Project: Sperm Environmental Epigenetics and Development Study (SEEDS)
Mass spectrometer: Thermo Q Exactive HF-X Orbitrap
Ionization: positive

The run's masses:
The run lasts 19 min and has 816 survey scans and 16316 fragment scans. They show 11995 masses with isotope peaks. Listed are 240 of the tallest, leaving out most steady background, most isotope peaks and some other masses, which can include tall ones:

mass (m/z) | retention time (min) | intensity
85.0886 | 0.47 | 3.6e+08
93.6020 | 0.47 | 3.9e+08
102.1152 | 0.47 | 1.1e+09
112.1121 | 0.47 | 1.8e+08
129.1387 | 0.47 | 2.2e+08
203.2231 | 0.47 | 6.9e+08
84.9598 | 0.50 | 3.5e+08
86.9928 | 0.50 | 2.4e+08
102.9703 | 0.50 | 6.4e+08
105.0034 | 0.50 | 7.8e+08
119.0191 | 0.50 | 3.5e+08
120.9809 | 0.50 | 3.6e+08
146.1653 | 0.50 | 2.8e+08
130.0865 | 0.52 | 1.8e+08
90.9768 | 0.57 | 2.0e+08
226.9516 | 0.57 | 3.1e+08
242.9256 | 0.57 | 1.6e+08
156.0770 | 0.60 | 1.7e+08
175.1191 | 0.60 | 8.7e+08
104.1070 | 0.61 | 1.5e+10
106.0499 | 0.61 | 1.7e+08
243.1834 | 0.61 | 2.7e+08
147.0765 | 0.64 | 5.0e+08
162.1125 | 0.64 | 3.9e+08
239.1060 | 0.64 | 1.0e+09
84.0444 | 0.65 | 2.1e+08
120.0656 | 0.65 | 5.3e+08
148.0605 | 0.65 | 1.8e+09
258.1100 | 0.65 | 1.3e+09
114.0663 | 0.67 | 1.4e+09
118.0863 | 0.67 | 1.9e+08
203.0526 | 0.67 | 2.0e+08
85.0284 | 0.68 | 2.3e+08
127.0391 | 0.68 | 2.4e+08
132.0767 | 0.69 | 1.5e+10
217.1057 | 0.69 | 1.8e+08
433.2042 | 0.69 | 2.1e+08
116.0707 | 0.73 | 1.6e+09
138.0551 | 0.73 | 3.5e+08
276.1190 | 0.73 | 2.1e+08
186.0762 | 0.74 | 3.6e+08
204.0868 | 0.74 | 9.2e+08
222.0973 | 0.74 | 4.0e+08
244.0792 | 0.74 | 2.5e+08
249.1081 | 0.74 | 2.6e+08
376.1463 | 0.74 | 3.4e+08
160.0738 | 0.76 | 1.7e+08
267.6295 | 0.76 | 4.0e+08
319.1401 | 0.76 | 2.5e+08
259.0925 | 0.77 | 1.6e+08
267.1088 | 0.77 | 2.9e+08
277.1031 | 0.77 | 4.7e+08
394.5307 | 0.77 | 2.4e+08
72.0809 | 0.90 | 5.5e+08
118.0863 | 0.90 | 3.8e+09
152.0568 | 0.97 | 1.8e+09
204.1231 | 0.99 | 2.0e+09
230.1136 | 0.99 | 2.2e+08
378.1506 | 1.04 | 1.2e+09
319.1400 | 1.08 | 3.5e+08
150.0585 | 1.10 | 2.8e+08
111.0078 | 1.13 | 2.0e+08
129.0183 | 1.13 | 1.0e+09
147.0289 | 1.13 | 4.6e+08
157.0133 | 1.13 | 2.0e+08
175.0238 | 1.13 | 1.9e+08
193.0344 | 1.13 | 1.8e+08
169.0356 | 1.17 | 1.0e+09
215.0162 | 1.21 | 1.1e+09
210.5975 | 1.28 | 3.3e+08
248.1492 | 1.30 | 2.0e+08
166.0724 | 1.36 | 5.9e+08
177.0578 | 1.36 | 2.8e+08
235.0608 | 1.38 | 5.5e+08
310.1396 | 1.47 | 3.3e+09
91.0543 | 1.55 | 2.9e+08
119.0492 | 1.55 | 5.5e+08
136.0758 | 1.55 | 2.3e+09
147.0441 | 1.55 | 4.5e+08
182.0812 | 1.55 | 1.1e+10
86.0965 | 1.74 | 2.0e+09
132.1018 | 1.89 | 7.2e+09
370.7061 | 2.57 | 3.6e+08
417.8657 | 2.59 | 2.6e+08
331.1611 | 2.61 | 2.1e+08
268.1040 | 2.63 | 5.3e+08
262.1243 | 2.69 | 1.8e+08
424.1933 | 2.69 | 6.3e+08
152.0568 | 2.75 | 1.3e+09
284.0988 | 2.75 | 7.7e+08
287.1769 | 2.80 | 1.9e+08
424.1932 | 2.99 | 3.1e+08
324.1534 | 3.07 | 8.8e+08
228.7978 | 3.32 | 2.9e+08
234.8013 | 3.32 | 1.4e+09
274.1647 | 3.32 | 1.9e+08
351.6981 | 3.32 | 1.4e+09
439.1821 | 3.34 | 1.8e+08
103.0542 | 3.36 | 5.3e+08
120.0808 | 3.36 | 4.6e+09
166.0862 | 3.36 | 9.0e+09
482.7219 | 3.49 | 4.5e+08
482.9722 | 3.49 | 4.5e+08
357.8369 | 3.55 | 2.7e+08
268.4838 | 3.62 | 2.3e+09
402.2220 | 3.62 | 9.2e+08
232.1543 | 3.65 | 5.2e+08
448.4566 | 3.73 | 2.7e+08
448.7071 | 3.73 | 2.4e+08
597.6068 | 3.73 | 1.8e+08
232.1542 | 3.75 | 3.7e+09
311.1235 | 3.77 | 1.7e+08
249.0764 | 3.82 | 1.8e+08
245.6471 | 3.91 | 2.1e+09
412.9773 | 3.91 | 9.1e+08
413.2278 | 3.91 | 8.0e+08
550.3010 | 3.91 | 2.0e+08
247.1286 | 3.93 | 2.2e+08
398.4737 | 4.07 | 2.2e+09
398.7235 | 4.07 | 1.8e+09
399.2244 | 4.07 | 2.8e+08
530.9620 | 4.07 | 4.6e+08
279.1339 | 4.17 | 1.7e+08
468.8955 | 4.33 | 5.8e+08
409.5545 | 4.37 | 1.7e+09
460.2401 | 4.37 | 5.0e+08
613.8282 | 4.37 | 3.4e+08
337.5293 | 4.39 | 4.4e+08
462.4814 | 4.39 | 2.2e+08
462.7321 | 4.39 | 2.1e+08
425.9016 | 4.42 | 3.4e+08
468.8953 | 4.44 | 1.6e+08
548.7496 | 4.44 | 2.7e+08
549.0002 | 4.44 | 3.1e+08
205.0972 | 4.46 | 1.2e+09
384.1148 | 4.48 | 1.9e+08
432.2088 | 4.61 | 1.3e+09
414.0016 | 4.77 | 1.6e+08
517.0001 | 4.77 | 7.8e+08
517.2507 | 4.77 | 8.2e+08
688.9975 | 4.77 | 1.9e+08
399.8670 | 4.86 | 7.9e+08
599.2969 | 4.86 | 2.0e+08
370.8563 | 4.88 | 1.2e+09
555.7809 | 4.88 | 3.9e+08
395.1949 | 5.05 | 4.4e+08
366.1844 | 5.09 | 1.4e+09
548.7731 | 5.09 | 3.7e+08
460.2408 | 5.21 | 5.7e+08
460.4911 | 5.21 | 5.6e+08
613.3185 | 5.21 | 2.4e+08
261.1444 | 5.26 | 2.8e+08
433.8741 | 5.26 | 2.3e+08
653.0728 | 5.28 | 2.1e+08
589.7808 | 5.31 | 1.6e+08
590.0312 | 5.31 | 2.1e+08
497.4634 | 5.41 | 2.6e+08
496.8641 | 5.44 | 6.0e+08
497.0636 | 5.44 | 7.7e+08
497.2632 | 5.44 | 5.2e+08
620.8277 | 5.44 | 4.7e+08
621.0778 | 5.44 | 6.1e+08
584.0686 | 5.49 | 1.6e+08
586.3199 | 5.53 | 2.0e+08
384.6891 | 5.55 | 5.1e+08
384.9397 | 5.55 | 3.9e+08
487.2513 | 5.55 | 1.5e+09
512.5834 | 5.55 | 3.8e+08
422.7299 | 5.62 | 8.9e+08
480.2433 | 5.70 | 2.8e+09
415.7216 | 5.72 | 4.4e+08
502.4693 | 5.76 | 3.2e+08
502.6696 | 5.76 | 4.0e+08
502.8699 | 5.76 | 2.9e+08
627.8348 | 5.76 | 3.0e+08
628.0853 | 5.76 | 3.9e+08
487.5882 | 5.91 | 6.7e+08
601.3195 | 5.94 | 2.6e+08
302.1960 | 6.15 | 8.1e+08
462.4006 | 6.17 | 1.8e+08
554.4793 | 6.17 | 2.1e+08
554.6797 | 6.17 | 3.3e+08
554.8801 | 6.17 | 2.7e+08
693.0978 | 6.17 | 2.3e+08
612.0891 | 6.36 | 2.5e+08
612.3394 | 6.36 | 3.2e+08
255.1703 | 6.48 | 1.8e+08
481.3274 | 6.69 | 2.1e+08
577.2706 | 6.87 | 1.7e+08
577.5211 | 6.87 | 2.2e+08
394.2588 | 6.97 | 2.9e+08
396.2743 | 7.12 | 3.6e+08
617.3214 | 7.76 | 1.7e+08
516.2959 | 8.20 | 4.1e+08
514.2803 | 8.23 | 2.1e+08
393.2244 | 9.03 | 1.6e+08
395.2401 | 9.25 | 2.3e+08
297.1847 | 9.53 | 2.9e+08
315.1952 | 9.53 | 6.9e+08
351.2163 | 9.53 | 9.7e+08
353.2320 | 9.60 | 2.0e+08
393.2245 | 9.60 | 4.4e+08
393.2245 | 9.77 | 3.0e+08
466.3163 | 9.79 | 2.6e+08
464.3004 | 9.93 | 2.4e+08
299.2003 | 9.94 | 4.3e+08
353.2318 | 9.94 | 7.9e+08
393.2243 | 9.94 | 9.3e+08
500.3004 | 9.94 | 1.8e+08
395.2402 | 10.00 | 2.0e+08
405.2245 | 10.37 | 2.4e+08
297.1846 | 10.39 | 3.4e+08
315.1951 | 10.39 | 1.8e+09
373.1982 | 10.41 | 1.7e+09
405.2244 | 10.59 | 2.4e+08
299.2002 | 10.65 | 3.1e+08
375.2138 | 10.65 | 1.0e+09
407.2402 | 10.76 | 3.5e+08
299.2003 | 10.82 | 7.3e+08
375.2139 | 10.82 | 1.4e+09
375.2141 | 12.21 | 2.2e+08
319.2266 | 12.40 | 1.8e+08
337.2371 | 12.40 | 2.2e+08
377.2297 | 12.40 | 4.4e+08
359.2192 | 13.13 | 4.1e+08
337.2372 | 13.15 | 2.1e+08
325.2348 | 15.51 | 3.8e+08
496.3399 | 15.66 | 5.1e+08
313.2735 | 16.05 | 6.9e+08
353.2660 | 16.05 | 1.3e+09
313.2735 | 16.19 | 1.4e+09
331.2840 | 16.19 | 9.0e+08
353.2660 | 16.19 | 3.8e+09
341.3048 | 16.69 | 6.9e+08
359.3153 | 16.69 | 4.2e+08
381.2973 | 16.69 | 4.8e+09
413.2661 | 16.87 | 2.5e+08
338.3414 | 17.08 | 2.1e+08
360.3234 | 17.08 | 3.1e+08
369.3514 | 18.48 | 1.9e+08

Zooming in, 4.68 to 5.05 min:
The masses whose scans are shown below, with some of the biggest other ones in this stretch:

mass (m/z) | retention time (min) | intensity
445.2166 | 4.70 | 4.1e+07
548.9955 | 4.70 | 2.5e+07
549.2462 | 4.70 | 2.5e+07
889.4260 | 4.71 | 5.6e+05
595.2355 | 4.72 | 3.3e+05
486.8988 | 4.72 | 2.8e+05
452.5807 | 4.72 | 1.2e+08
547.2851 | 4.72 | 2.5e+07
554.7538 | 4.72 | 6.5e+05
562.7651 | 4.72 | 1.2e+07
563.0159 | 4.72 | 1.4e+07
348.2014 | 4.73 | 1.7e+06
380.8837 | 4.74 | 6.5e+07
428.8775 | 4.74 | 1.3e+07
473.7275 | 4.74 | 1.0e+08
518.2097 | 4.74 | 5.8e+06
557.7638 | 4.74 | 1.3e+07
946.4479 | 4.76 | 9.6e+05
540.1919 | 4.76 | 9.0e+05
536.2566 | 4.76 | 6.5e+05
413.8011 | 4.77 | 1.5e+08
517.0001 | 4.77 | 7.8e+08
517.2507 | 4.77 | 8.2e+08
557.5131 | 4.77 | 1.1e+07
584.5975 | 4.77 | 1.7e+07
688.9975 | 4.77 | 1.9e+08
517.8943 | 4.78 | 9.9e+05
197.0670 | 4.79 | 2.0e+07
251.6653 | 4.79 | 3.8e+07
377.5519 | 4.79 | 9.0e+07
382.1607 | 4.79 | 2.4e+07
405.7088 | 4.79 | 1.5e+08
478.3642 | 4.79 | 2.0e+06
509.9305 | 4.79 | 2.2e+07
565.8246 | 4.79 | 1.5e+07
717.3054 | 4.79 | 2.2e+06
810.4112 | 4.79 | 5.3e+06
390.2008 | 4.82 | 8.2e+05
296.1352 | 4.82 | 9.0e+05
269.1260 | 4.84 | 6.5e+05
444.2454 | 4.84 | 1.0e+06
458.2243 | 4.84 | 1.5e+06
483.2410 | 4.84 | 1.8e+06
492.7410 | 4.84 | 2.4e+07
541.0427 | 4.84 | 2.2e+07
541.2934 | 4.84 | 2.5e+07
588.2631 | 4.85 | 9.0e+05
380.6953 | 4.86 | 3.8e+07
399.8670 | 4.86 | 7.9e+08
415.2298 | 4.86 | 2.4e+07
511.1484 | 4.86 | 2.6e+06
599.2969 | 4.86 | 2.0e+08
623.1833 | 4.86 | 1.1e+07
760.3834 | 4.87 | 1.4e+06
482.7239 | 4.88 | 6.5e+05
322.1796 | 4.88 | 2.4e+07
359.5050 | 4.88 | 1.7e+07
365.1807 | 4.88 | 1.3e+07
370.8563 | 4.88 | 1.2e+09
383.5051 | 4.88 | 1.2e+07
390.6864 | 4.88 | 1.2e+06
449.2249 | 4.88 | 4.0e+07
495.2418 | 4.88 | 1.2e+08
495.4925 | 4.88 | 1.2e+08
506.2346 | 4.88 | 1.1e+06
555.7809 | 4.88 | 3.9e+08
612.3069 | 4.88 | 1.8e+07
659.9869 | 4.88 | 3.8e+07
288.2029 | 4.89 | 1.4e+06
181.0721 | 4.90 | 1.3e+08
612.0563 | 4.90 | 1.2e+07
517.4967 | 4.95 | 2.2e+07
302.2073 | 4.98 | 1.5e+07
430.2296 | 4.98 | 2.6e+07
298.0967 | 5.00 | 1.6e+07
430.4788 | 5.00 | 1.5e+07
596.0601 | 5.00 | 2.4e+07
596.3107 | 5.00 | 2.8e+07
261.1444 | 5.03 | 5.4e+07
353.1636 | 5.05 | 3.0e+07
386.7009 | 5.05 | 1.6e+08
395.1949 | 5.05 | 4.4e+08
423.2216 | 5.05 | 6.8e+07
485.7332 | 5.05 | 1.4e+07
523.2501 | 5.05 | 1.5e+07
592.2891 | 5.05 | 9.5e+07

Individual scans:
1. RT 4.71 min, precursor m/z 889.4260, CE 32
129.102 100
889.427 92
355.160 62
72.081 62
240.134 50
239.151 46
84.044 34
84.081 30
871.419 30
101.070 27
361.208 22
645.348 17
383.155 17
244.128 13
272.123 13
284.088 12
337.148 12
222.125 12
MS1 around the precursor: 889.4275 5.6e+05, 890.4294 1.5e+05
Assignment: Ion C36H61N10O16+, likely [M+H]+ of C36H60N10O16; structure open. Confidence 0.98. Likely class: Carboxylic acids and derivatives.
Assigned peaks:
  889.427 C36H61N10O16+ (precursor)
  871.419 C36H59N10O15+
  361.208 C15H29N4O6+
  284.088 C11H14N3O6+
  244.128 C8H16N6O3+•
  240.134 C11H18N3O3+
  239.151 C11H19N4O2+
  222.125 C13H18O3+•
  129.102 C6H13N2O+
  101.070 C4H9N2O+
  84.081 C5H10N+
  84.044 C4H6NO+
  72.081 C4H10N+

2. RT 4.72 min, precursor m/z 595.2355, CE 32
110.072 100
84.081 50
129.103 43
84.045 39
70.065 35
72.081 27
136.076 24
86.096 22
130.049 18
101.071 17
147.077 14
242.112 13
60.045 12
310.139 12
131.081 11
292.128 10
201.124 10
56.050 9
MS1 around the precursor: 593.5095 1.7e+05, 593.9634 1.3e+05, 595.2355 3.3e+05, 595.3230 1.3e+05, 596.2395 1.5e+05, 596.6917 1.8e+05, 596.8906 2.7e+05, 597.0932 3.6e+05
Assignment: Tentative formulas, best first: C25H35N6O11+, score 0.17. Small ions: 147.077 C5H11N2O3+, 136.076 C8H10NO+, 131.081 C5H11N2O2+, 130.049 C5H8NO3+, 129.103 C6H13N2O+, 110.072 C5H8N3+, 101.071 C4H9N2O+, 86.096 C5H12N+, 84.081 C5H10N+, 84.045 C4H6NO+, 72.081 C4H10N+, 70.065 C4H8N+, 60.045 C2H6NO+, 56.050 C3H6N+. Possible markers: 136.076 (tyrosine immonium), 110.072 (histidine immonium), 86.096 (leucine or isoleucine immonium).

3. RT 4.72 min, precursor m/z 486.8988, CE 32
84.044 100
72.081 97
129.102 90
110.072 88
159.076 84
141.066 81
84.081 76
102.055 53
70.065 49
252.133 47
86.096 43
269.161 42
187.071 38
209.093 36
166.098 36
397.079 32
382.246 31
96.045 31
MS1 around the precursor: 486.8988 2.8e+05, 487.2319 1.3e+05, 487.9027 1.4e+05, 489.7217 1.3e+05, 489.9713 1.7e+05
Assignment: Small ions: 159.076 C6H11N2O3+, 141.066 C6H9N2O2+, 129.102 C6H13N2O+, 102.055 C4H8NO2+, 96.045 C5H6NO+, 86.096 C5H12N+, 84.081 C5H10N+, 84.044 C4H6NO+, 72.081 C4H10N+, 70.065 C4H8N+. Possible markers: 86.096 (leucine or isoleucine immonium), 84.081 (lysine or pipecolate immonium), 84.044 (glutamate or glutamine fragment).

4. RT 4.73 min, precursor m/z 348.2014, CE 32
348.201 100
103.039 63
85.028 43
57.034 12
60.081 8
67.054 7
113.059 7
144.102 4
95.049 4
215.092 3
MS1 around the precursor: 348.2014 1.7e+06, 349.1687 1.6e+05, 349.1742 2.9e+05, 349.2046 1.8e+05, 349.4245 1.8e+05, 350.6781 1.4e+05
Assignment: A weak lead: CAR 9:1;O3, C16H29NO7, [M+H]+. Confidence 0.59.
Assigned peaks:
  348.201 C16H30NO7+ (precursor)
  215.092 C10H15O5+
  144.102 C7H14NO2+
  113.059 C6H9O2+
  103.039 C4H7O3+
  95.049 C6H7O+
  85.028 C4H5O2+
  67.054 C5H7+
  60.081 C3H10N+
  57.034 C3H5O+

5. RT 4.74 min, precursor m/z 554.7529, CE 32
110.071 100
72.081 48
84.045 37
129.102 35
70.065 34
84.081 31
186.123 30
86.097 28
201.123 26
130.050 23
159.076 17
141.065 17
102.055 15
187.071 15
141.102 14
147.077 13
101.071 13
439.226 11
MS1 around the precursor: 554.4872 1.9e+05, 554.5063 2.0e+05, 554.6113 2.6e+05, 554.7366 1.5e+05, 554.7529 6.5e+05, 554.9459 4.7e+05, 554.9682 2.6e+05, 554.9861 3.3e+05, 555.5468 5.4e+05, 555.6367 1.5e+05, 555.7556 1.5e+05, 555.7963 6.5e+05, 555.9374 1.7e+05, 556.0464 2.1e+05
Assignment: Small ions: 147.077 C5H11N2O3+, 141.102 C7H13N2O+, 130.050 C5H8NO3+, 129.102 C6H13N2O+, 110.071 C5H8N3+, 102.055 C4H8NO2+, 101.071 C4H9N2O+, 86.097 C5H12N+, 84.081 C5H10N+, 84.045 C4H6NO+, 72.081 C4H10N+, 70.065 C4H8N+. Possible markers: 110.071 (histidine immonium), 86.097 (leucine or isoleucine immonium), 84.081 (lysine or pipecolate immonium). The spectrum may be mixed.

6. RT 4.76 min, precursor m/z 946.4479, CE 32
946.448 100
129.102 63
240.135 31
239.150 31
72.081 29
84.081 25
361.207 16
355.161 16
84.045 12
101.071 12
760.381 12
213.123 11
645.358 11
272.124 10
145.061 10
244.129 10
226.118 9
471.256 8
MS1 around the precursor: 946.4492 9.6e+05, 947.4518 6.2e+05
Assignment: Small ions: 145.061 C5H9N2O3+, 129.102 C6H13N2O+, 101.071 C4H9N2O+, 84.081 C5H10N+, 84.045 C4H6NO+, 72.081 C4H10N+. Possible markers: 84.081 (lysine or pipecolate immonium), 84.045 (glutamate or glutamine fragment).

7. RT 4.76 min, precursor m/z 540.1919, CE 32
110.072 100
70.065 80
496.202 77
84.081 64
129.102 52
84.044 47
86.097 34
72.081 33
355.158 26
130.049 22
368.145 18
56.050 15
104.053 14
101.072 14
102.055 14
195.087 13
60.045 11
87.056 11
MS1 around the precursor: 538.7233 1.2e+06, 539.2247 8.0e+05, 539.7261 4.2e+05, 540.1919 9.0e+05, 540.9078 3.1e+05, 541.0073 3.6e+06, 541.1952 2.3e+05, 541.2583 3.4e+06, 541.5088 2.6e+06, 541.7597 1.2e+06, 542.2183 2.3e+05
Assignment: Precursor loses CO2 to 496.202. Small ions: 129.102 C6H13N2O+, 110.072 C5H8N3+, 102.055 C4H8NO2+, 87.056 C3H7N2O+, 86.097 C5H12N+, 84.081 C5H10N+, 84.044 C4H6NO+, 72.081 C4H10N+, 70.065 C4H8N+, 60.045 C2H6NO+, 56.050 C3H6N+. Possible markers: 110.072 (histidine immonium), 86.097 (leucine or isoleucine immonium), 84.081 (lysine or pipecolate immonium).

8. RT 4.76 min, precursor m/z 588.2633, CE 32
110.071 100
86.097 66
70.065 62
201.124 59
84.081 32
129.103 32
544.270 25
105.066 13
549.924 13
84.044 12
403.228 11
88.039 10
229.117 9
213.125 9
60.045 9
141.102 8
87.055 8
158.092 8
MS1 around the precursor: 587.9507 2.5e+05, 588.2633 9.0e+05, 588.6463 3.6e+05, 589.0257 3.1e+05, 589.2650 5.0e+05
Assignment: Small ions: 158.092 C6H12N3O2+, 141.102 C7H13N2O+, 129.103 C6H13N2O+, 110.071 C5H8N3+, 105.066 C3H9N2O2+, 88.039 C3H6NO2+, 87.055 C3H7N2O+, 86.097 C5H12N+, 84.081 C5H10N+, 84.044 C4H6NO+, 70.065 C4H8N+, 60.045 C2H6NO+. Possible markers: 110.071 (histidine immonium), 86.097 (leucine or isoleucine immonium), 84.081 (lysine or pipecolate immonium).

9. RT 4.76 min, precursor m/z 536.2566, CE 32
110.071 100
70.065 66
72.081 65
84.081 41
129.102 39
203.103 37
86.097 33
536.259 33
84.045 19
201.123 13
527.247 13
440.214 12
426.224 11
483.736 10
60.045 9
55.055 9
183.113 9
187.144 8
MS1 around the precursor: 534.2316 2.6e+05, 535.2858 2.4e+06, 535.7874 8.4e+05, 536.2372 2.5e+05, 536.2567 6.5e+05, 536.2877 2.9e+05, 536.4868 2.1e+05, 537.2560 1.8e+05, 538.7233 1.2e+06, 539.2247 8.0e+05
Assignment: Tentative formulas, best first: C21H38N5O11+, score 0.41. Small ions: 129.102 C6H13N2O+, 110.071 C5H8N3+, 86.097 C5H12N+, 84.081 C5H10N+, 84.045 C4H6NO+, 72.081 C4H10N+, 70.065 C4H8N+, 60.045 C2H6NO+, 55.055 C4H7+. Possible markers: 110.071 (histidine immonium), 86.097 (leucine or isoleucine immonium), 84.081 (lysine or pipecolate immonium). The spectrum may be mixed.

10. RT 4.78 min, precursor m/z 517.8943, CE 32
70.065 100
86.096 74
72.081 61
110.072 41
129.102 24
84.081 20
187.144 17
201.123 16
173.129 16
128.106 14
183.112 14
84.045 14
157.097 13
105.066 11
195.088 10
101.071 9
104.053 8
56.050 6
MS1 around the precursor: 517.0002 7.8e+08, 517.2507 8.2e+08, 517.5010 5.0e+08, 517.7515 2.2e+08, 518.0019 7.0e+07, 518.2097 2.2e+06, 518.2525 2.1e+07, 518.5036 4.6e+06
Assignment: Small ions: 173.129 C8H17N2O2+, 157.097 C7H13N2O2+, 129.102 C6H13N2O+, 110.072 C5H8N3+, 105.066 C3H9N2O2+, 101.071 C4H9N2O+, 86.096 C5H12N+, 84.081 C5H10N+, 84.045 C4H6NO+, 72.081 C4H10N+, 70.065 C4H8N+, 56.050 C3H6N+. Possible markers: 110.072 (histidine immonium), 86.096 (leucine or isoleucine immonium), 84.081 (lysine or pipecolate immonium). The spectrum may be mixed.

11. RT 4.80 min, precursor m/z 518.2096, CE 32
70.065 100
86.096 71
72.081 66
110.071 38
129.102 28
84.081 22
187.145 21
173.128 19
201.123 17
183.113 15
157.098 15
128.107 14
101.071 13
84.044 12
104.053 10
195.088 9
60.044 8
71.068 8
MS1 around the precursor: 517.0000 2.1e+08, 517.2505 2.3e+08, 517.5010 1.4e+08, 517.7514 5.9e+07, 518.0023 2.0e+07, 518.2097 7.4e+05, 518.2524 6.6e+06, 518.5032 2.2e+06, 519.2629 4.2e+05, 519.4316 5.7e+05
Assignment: Tentative formulas, best first: C20H32N5O11+, score 0.37. Small ions: 173.128 C8H17N2O2+, 157.098 C7H13N2O2+, 129.102 C6H13N2O+, 110.071 C5H8N3+, 101.071 C4H9N2O+, 86.096 C5H12N+, 84.081 C5H10N+, 84.044 C4H6NO+, 72.081 C4H10N+, 70.065 C4H8N+, 60.044 C2H6NO+. Possible markers: 110.071 (histidine immonium), 86.096 (leucine or isoleucine immonium), 84.081 (lysine or pipecolate immonium). The spectrum may be mixed.

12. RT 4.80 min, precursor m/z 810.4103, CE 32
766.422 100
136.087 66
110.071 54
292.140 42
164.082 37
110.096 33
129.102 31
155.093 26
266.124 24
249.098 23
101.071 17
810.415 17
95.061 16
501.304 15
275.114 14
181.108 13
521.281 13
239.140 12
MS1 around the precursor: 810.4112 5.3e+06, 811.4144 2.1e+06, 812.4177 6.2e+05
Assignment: Precursor loses CO2 to 766.422. Small ions: 136.087 C7H10N3+, 129.102 C6H13N2O+, 110.096 C7H12N+, 110.071 C5H8N3+, 101.071 C4H9N2O+, 95.061 C5H7N2+. Possible markers: 110.071 (histidine immonium).

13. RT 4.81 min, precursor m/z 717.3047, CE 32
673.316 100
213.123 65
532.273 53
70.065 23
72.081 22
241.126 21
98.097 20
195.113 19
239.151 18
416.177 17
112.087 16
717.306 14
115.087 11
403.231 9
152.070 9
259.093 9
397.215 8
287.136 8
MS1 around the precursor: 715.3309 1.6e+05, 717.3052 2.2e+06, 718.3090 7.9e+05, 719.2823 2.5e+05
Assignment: Tentative formulas, best first: C28H45N8O14+, score 0.14. Precursor loses CO2 to 673.316. Small ions: 115.087 C5H11N2O+, 112.087 C5H10N3+, 98.097 C6H12N+, 72.081 C4H10N+, 70.065 C4H8N+. Possible markers: 70.065 (proline immonium).

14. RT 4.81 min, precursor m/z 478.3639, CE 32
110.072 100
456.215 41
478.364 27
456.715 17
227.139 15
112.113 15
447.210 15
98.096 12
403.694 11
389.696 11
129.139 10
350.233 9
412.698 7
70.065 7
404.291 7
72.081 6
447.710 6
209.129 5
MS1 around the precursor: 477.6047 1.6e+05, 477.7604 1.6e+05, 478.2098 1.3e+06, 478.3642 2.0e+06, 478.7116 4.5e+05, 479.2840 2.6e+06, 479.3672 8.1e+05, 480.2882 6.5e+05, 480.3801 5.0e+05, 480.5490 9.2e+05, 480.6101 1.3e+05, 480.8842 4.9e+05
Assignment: Small ions: 129.139 C7H17N2+, 112.113 C7H14N+, 110.072 C5H8N3+, 98.096 C6H12N+, 72.081 C4H10N+, 70.065 C4H8N+. Possible markers: 110.072 (histidine immonium).

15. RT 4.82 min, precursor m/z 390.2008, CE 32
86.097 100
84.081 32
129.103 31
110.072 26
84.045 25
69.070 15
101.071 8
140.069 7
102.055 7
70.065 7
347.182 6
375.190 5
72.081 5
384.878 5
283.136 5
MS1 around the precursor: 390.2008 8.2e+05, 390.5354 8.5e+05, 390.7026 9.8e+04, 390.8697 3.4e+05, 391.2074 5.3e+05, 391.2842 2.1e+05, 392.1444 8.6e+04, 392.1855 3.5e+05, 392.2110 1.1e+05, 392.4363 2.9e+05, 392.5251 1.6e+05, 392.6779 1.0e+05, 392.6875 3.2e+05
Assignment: Small ions: 129.103 C6H13N2O+, 110.072 C5H8N3+, 102.055 C4H8NO2+, 101.071 C4H9N2O+, 86.097 C5H12N+, 84.081 C5H10N+, 84.045 C4H6NO+, 70.065 C4H8N+, 69.070 C5H9+. Possible markers: 110.072 (histidine immonium), 86.097 (leucine or isoleucine immonium), 84.081 (lysine or pipecolate immonium). The spectrum may be mixed.

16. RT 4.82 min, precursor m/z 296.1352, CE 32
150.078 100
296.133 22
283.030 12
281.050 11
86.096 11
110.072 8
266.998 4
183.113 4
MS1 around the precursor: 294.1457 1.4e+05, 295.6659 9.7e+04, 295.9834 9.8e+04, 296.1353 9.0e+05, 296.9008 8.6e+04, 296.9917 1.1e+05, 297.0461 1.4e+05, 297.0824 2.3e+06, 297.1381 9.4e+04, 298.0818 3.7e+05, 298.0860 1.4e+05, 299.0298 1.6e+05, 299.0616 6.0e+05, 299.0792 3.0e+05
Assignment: Tentative formulas, best first: C12H18N5O4+, score 0.83. Top candidate: [M+H]+ of C12H17N5O4. Assuming C12H18N5O4+: peaks explained: 183.113 C9H15N2O2+, 150.078 C6H8N5+, 110.072 C5H8N3+, 86.096 C5H12N+. Precursor loses C6H10O4 to 150.078.

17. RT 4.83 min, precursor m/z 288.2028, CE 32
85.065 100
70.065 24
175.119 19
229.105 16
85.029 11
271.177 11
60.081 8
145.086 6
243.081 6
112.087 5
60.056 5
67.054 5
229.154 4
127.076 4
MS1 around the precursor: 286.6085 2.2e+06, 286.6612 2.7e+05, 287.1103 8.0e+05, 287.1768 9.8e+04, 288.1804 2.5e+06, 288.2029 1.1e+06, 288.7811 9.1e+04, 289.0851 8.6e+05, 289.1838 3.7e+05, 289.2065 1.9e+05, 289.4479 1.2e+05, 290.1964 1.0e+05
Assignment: Ion C12H26N5O3+, likely [M+H]+ of C12H25N5O3; structure open. Confidence 0.81. Likely class: Carboxylic acids and derivatives. The spectrum may be mixed.
Assigned peaks:
  271.177 C12H23N4O3+
  175.119 C6H15N4O2+
  145.086 C7H13O3+
  127.076 C7H11O2+
  112.087 C5H10N3+
  85.065 C5H9O+
  85.029 C4H5O2+
  70.065 C4H8N+
  67.054 C5H7+
  60.081 C3H10N+

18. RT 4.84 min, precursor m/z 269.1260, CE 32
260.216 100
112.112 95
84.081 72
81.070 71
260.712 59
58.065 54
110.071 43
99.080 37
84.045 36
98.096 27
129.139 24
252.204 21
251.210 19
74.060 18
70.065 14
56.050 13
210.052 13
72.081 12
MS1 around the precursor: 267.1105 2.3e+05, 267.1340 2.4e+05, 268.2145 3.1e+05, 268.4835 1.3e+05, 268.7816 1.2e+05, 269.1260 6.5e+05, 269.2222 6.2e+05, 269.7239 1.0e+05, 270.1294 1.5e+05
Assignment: Composition C14H18N2NaO2+; not identified further. A better scan would help confirm this. Confidence 0.94. The spectrum may be mixed.
Assigned peaks:
  112.112 C7H14N+
  99.080 C6H11O+
  98.096 C6H12N+
  84.081 C5H10N+
  84.045 C4H6NO+
  81.070 C6H9+
  74.060 C3H8NO+
  72.081 C4H10N+
  70.065 C4H8N+
  58.065 C3H8N+
  56.050 C3H6N+

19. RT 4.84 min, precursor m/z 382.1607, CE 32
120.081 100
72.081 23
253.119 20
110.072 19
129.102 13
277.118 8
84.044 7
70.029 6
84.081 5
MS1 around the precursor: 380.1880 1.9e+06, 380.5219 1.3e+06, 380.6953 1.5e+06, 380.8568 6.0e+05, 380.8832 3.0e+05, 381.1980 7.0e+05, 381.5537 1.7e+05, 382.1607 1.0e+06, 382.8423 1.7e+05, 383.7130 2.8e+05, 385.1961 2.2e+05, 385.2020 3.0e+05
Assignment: Ion C17H24N3O7+, likely [M+H]+ of C17H23N3O7; structure open. Confidence 0.96.
Assigned peaks:
  277.118 C14H17N2O4+
  253.119 C12H17N2O4+
  129.102 C6H13N2O+
  120.081 C8H10N+
  110.072 C5H8N3+
  84.081 C5H10N+
  84.044 C4H6NO+
  72.081 C4H10N+
  70.029 C3H4NO+
Ranked candidates for C17H23N3O7 [M+H]+:
  NC(CCC(=O)NC(Cc1ccccc1)C(=O)NC(CO)C(=O)O)C(=O)O (in silico): 22%
  something else: 78%

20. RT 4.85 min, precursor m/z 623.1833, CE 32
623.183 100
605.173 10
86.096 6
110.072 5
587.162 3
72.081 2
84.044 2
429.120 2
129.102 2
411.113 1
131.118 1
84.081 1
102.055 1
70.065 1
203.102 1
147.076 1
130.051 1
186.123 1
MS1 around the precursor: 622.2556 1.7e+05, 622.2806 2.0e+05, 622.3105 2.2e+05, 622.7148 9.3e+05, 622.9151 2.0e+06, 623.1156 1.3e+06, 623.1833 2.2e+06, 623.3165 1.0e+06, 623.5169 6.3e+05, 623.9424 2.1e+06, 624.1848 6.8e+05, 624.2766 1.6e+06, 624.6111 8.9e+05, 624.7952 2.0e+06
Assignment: Tentative formulas, best first: C26H31N4O14+, score 0.31. Precursor loses H2O to 605.173. Small ions: 147.076 C5H11N2O3+, 131.118 C6H15N2O+, 129.102 C6H13N2O+, 110.072 C5H8N3+, 102.055 C4H8NO2+, 86.096 C5H12N+, 84.081 C5H10N+, 84.044 C4H6NO+, 72.081 C4H10N+, 70.065 C4H8N+. Possible markers: 110.072 (histidine immonium), 86.096 (leucine or isoleucine immonium), 84.044 (glutamate or glutamine fragment). The spectrum may be mixed.

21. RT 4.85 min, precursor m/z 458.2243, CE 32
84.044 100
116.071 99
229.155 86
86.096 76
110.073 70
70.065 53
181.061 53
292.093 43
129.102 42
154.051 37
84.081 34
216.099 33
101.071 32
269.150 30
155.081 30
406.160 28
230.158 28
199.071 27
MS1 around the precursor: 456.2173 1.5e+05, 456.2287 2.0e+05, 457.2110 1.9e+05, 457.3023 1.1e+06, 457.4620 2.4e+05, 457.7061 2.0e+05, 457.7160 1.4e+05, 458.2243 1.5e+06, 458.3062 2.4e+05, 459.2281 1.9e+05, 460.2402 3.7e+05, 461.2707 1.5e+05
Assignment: Small ions: 155.081 C7H11N2O2+, 129.102 C6H13N2O+, 116.071 C5H10NO2+, 101.071 C4H9N2O+, 86.096 C5H12N+, 84.081 C5H10N+, 84.044 C4H6NO+, 70.065 C4H8N+. Possible markers: 86.096 (leucine or isoleucine immonium), 84.081 (lysine or pipecolate immonium), 84.044 (glutamate or glutamine fragment).

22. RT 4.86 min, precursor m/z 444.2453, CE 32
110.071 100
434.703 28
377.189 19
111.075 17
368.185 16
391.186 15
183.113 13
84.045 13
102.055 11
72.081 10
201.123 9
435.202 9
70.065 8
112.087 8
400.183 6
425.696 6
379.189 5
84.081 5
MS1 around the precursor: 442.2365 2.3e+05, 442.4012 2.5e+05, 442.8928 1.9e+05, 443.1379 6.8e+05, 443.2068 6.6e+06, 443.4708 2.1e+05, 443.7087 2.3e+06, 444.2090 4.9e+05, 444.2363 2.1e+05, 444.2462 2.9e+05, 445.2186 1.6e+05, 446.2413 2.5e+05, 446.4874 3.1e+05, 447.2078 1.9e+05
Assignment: Small ions: 112.087 C5H10N3+, 110.071 C5H8N3+, 102.055 C4H8NO2+, 84.081 C5H10N+, 84.045 C4H6NO+, 72.081 C4H10N+, 70.065 C4H8N+. Possible markers: 110.071 (histidine immonium). The spectrum may be mixed.

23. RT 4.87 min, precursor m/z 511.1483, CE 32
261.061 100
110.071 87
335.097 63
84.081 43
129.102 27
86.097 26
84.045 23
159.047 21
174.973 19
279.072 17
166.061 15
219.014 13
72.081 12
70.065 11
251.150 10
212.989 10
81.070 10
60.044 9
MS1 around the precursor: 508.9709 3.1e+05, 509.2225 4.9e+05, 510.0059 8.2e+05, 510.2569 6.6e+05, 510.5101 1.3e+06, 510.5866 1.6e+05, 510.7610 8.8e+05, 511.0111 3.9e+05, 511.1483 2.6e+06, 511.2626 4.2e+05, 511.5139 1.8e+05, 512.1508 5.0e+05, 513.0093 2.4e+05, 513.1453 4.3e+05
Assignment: Small ions: 129.102 C6H13N2O+, 110.071 C5H8N3+, 86.097 C5H12N+, 84.081 C5H10N+, 84.045 C4H6NO+, 81.070 C6H9+, 72.081 C4H10N+, 70.065 C4H8N+, 60.044 C2H6NO+. Possible markers: 110.071 (histidine immonium), 86.097 (leucine or isoleucine immonium), 84.081 (lysine or pipecolate immonium). The spectrum may be mixed.

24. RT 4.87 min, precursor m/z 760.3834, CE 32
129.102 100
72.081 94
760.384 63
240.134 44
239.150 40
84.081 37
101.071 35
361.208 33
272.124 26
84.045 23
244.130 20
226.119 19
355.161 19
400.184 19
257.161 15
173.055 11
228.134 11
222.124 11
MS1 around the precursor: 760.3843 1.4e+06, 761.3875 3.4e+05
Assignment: Ion C31H54N9O13+, likely [M+H]+ of C31H53N9O13; structure open. Confidence 0.97. Likely class: Carboxylic acids and derivatives.
Assigned peaks:
  760.384 C31H54N9O13+ (precursor)
  361.208 C15H29N4O6+
  272.124 C11H18N3O5+
  257.161 C11H21N4O3+
  240.134 C11H18N3O3+
  239.150 C11H19N4O2+
  228.134 C10H18N3O3+
  226.119 C10H16N3O3+
  222.124 C11H16N3O2+
  173.055 C6H9N2O4+
  129.102 C6H13N2O+
  101.071 C4H9N2O+
  84.081 C5H10N+
  84.045 C4H6NO+
  72.081 C4H10N+
Ranked candidates for C31H53N9O13 [M+H]+:
  CC(C)C(NC(=O)C(CC(=O)O)NC(=O)C(CCCCN)NC(=O)C(CCC(N)=O)NC(=O)C(NC(=O)CNC(=O)C(N)CC(=O)O)C(C)C)C(=O)O (in silico): 11%
  something else: 89%

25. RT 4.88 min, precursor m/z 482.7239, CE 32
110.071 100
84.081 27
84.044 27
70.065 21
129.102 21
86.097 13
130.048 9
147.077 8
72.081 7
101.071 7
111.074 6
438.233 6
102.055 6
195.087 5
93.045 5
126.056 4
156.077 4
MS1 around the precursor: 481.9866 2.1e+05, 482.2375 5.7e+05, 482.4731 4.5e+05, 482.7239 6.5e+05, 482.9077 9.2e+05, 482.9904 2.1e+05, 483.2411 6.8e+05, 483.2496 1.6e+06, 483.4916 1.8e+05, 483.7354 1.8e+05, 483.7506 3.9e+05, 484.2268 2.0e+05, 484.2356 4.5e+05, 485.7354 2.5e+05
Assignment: Small ions: 147.077 C5H11N2O3+, 129.102 C6H13N2O+, 110.071 C5H8N3+, 102.055 C4H8NO2+, 101.071 C4H9N2O+, 93.045 C5H5N2+, 86.097 C5H12N+, 84.081 C5H10N+, 84.044 C4H6NO+, 72.081 C4H10N+, 70.065 C4H8N+. Possible markers: 110.071 (histidine immonium), 84.081 (lysine or pipecolate immonium), 84.044 (glutamate or glutamine fragment). The spectrum may be mixed.

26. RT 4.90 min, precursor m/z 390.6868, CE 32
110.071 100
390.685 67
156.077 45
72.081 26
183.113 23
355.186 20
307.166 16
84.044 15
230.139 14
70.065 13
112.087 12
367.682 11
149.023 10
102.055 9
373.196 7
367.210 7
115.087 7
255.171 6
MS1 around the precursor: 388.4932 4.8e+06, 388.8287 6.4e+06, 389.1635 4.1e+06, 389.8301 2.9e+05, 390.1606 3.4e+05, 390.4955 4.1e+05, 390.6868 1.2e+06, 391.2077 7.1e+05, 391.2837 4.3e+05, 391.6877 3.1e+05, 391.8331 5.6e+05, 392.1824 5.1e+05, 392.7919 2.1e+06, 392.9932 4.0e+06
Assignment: Small ions: 156.077 C6H10N3O2+, 115.087 C5H11N2O+, 112.087 C5H10N3+, 110.071 C5H8N3+, 102.055 C4H8NO2+, 84.044 C4H6NO+, 72.081 C4H10N+, 70.065 C4H8N+. Possible markers: 110.071 (histidine immonium). The spectrum may be mixed.

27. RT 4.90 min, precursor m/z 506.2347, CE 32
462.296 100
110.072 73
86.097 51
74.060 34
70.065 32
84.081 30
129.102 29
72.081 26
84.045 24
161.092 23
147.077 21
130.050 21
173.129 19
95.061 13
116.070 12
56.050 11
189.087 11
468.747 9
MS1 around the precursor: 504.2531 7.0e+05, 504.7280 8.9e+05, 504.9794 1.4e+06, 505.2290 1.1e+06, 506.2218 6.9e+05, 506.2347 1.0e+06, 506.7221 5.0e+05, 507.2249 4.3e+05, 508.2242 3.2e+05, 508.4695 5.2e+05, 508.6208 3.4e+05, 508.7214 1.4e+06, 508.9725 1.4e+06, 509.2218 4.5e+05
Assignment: Small ions: 173.129 C8H17N2O2+, 161.092 C6H13N2O3+, 147.077 C5H11N2O3+, 130.050 C5H8NO3+, 129.102 C6H13N2O+, 116.070 C5H10NO2+, 110.072 C5H8N3+, 95.061 C5H7N2+, 86.097 C5H12N+, 84.081 C5H10N+, 84.045 C4H6NO+, 74.060 C3H8NO+, 72.081 C4H10N+, 70.065 C4H8N+, 56.050 C3H6N+. Possible markers: 110.072 (histidine immonium), 86.097 (leucine or isoleucine immonium), 84.081 (lysine or pipecolate immonium). The spectrum may be mixed.

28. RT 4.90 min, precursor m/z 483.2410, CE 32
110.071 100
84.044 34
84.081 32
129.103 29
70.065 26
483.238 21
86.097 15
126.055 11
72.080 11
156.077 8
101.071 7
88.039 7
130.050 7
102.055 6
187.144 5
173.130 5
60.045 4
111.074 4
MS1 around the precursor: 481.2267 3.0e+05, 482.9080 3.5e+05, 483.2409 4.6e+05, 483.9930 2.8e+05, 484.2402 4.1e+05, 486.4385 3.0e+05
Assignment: Small ions: 156.077 C6H10N3O2+, 130.050 C5H8NO3+, 129.103 C6H13N2O+, 126.055 C6H8NO2+, 110.071 C5H8N3+, 102.055 C4H8NO2+, 101.071 C4H9N2O+, 88.039 C3H6NO2+, 86.097 C5H12N+, 84.081 C5H10N+, 84.044 C4H6NO+, 72.080 C4H10N+, 70.065 C4H8N+. Possible markers: 110.071 (histidine immonium), 86.097 (leucine or isoleucine immonium), 84.081 (lysine or pipecolate immonium).

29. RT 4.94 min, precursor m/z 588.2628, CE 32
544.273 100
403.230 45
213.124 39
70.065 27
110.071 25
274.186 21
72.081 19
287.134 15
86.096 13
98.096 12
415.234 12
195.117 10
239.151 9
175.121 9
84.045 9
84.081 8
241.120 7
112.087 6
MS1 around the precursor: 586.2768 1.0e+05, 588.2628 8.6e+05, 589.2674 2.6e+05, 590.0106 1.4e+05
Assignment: Precursor loses CO2 to 544.273. Small ions: 112.087 C5H10N3+, 110.071 C5H8N3+, 98.096 C6H12N+, 86.096 C5H12N+, 84.081 C5H10N+, 84.045 C4H6NO+, 72.081 C4H10N+, 70.065 C4H8N+. Possible markers: 110.071 (histidine immonium), 70.065 (proline immonium).

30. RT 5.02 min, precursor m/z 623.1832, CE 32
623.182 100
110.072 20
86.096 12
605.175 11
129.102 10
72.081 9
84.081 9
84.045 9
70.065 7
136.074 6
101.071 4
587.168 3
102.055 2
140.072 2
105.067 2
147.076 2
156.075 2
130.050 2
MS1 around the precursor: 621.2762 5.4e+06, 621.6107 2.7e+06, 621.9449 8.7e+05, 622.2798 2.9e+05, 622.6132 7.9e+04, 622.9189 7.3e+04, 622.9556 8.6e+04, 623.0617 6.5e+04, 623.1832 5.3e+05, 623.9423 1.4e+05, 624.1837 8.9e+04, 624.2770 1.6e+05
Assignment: Small ions: 130.050 C5H8NO3+, 129.102 C6H13N2O+, 110.072 C5H8N3+, 102.055 C4H8NO2+, 101.071 C4H9N2O+, 86.096 C5H12N+, 84.081 C5H10N+, 84.045 C4H6NO+, 72.081 C4H10N+, 70.065 C4H8N+. Possible markers: 110.072 (histidine immonium), 86.096 (leucine or isoleucine immonium), 84.081 (lysine or pipecolate immonium).

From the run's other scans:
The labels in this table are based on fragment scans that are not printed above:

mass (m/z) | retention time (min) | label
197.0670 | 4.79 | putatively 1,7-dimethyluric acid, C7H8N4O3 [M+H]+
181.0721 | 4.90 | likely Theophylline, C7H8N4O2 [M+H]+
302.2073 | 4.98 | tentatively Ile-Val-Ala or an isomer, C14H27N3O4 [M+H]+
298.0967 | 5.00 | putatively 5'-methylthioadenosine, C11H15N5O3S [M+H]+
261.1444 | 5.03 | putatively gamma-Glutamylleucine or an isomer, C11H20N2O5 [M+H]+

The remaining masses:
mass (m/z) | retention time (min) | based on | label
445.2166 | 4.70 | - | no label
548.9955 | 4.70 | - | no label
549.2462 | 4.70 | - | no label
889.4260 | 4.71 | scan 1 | probably C36H60N10O16 [M+H]+
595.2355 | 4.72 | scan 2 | no label
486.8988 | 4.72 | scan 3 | no label
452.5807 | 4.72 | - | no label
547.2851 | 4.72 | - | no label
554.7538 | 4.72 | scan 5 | no label
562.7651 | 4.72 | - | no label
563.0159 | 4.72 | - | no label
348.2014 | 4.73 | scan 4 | tentatively CAR 9:1;O3, C16H29NO7 [M+H]+
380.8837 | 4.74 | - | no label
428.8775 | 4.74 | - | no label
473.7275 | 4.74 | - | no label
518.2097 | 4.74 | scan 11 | no label
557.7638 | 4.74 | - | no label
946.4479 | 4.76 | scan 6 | no label
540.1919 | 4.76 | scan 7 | no label
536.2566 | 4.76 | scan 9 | no label
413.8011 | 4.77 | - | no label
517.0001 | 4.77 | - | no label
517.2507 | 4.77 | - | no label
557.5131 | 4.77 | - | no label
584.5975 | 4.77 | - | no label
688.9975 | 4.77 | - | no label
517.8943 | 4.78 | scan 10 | no label
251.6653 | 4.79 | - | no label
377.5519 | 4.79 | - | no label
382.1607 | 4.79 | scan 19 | probably C17H23N3O7 [M+H]+
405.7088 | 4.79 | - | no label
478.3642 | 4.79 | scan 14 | no label
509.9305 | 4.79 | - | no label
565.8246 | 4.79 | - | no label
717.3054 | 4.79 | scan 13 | no label
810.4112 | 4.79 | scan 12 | no label
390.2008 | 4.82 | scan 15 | no label
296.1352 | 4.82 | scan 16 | no label
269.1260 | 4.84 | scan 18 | probably C14H18N2NaO2+ (the spectrum may be mixed)
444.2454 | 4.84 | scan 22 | no label
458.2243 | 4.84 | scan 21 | no label
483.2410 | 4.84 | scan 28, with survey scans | probably an isotope peak of 482.9079
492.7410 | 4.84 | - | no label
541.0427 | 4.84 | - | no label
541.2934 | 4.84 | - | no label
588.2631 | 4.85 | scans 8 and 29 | no label
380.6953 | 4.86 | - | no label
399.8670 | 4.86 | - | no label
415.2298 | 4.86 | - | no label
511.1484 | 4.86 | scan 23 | no label
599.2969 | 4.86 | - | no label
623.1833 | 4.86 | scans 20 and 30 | no label
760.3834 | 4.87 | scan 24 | probably C31H53N9O13 [M+H]+
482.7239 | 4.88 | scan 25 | no label
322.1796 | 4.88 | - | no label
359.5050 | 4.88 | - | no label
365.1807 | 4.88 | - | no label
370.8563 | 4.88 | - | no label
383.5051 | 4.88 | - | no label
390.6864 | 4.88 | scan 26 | no label
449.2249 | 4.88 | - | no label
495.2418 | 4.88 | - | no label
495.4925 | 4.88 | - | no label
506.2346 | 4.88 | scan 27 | no label
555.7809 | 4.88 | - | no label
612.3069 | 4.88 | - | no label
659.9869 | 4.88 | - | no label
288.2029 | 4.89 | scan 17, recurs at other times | probably C12H25N5O3 [M+H]+ (the spectrum may be mixed) (perhaps background, or a peak's tail)
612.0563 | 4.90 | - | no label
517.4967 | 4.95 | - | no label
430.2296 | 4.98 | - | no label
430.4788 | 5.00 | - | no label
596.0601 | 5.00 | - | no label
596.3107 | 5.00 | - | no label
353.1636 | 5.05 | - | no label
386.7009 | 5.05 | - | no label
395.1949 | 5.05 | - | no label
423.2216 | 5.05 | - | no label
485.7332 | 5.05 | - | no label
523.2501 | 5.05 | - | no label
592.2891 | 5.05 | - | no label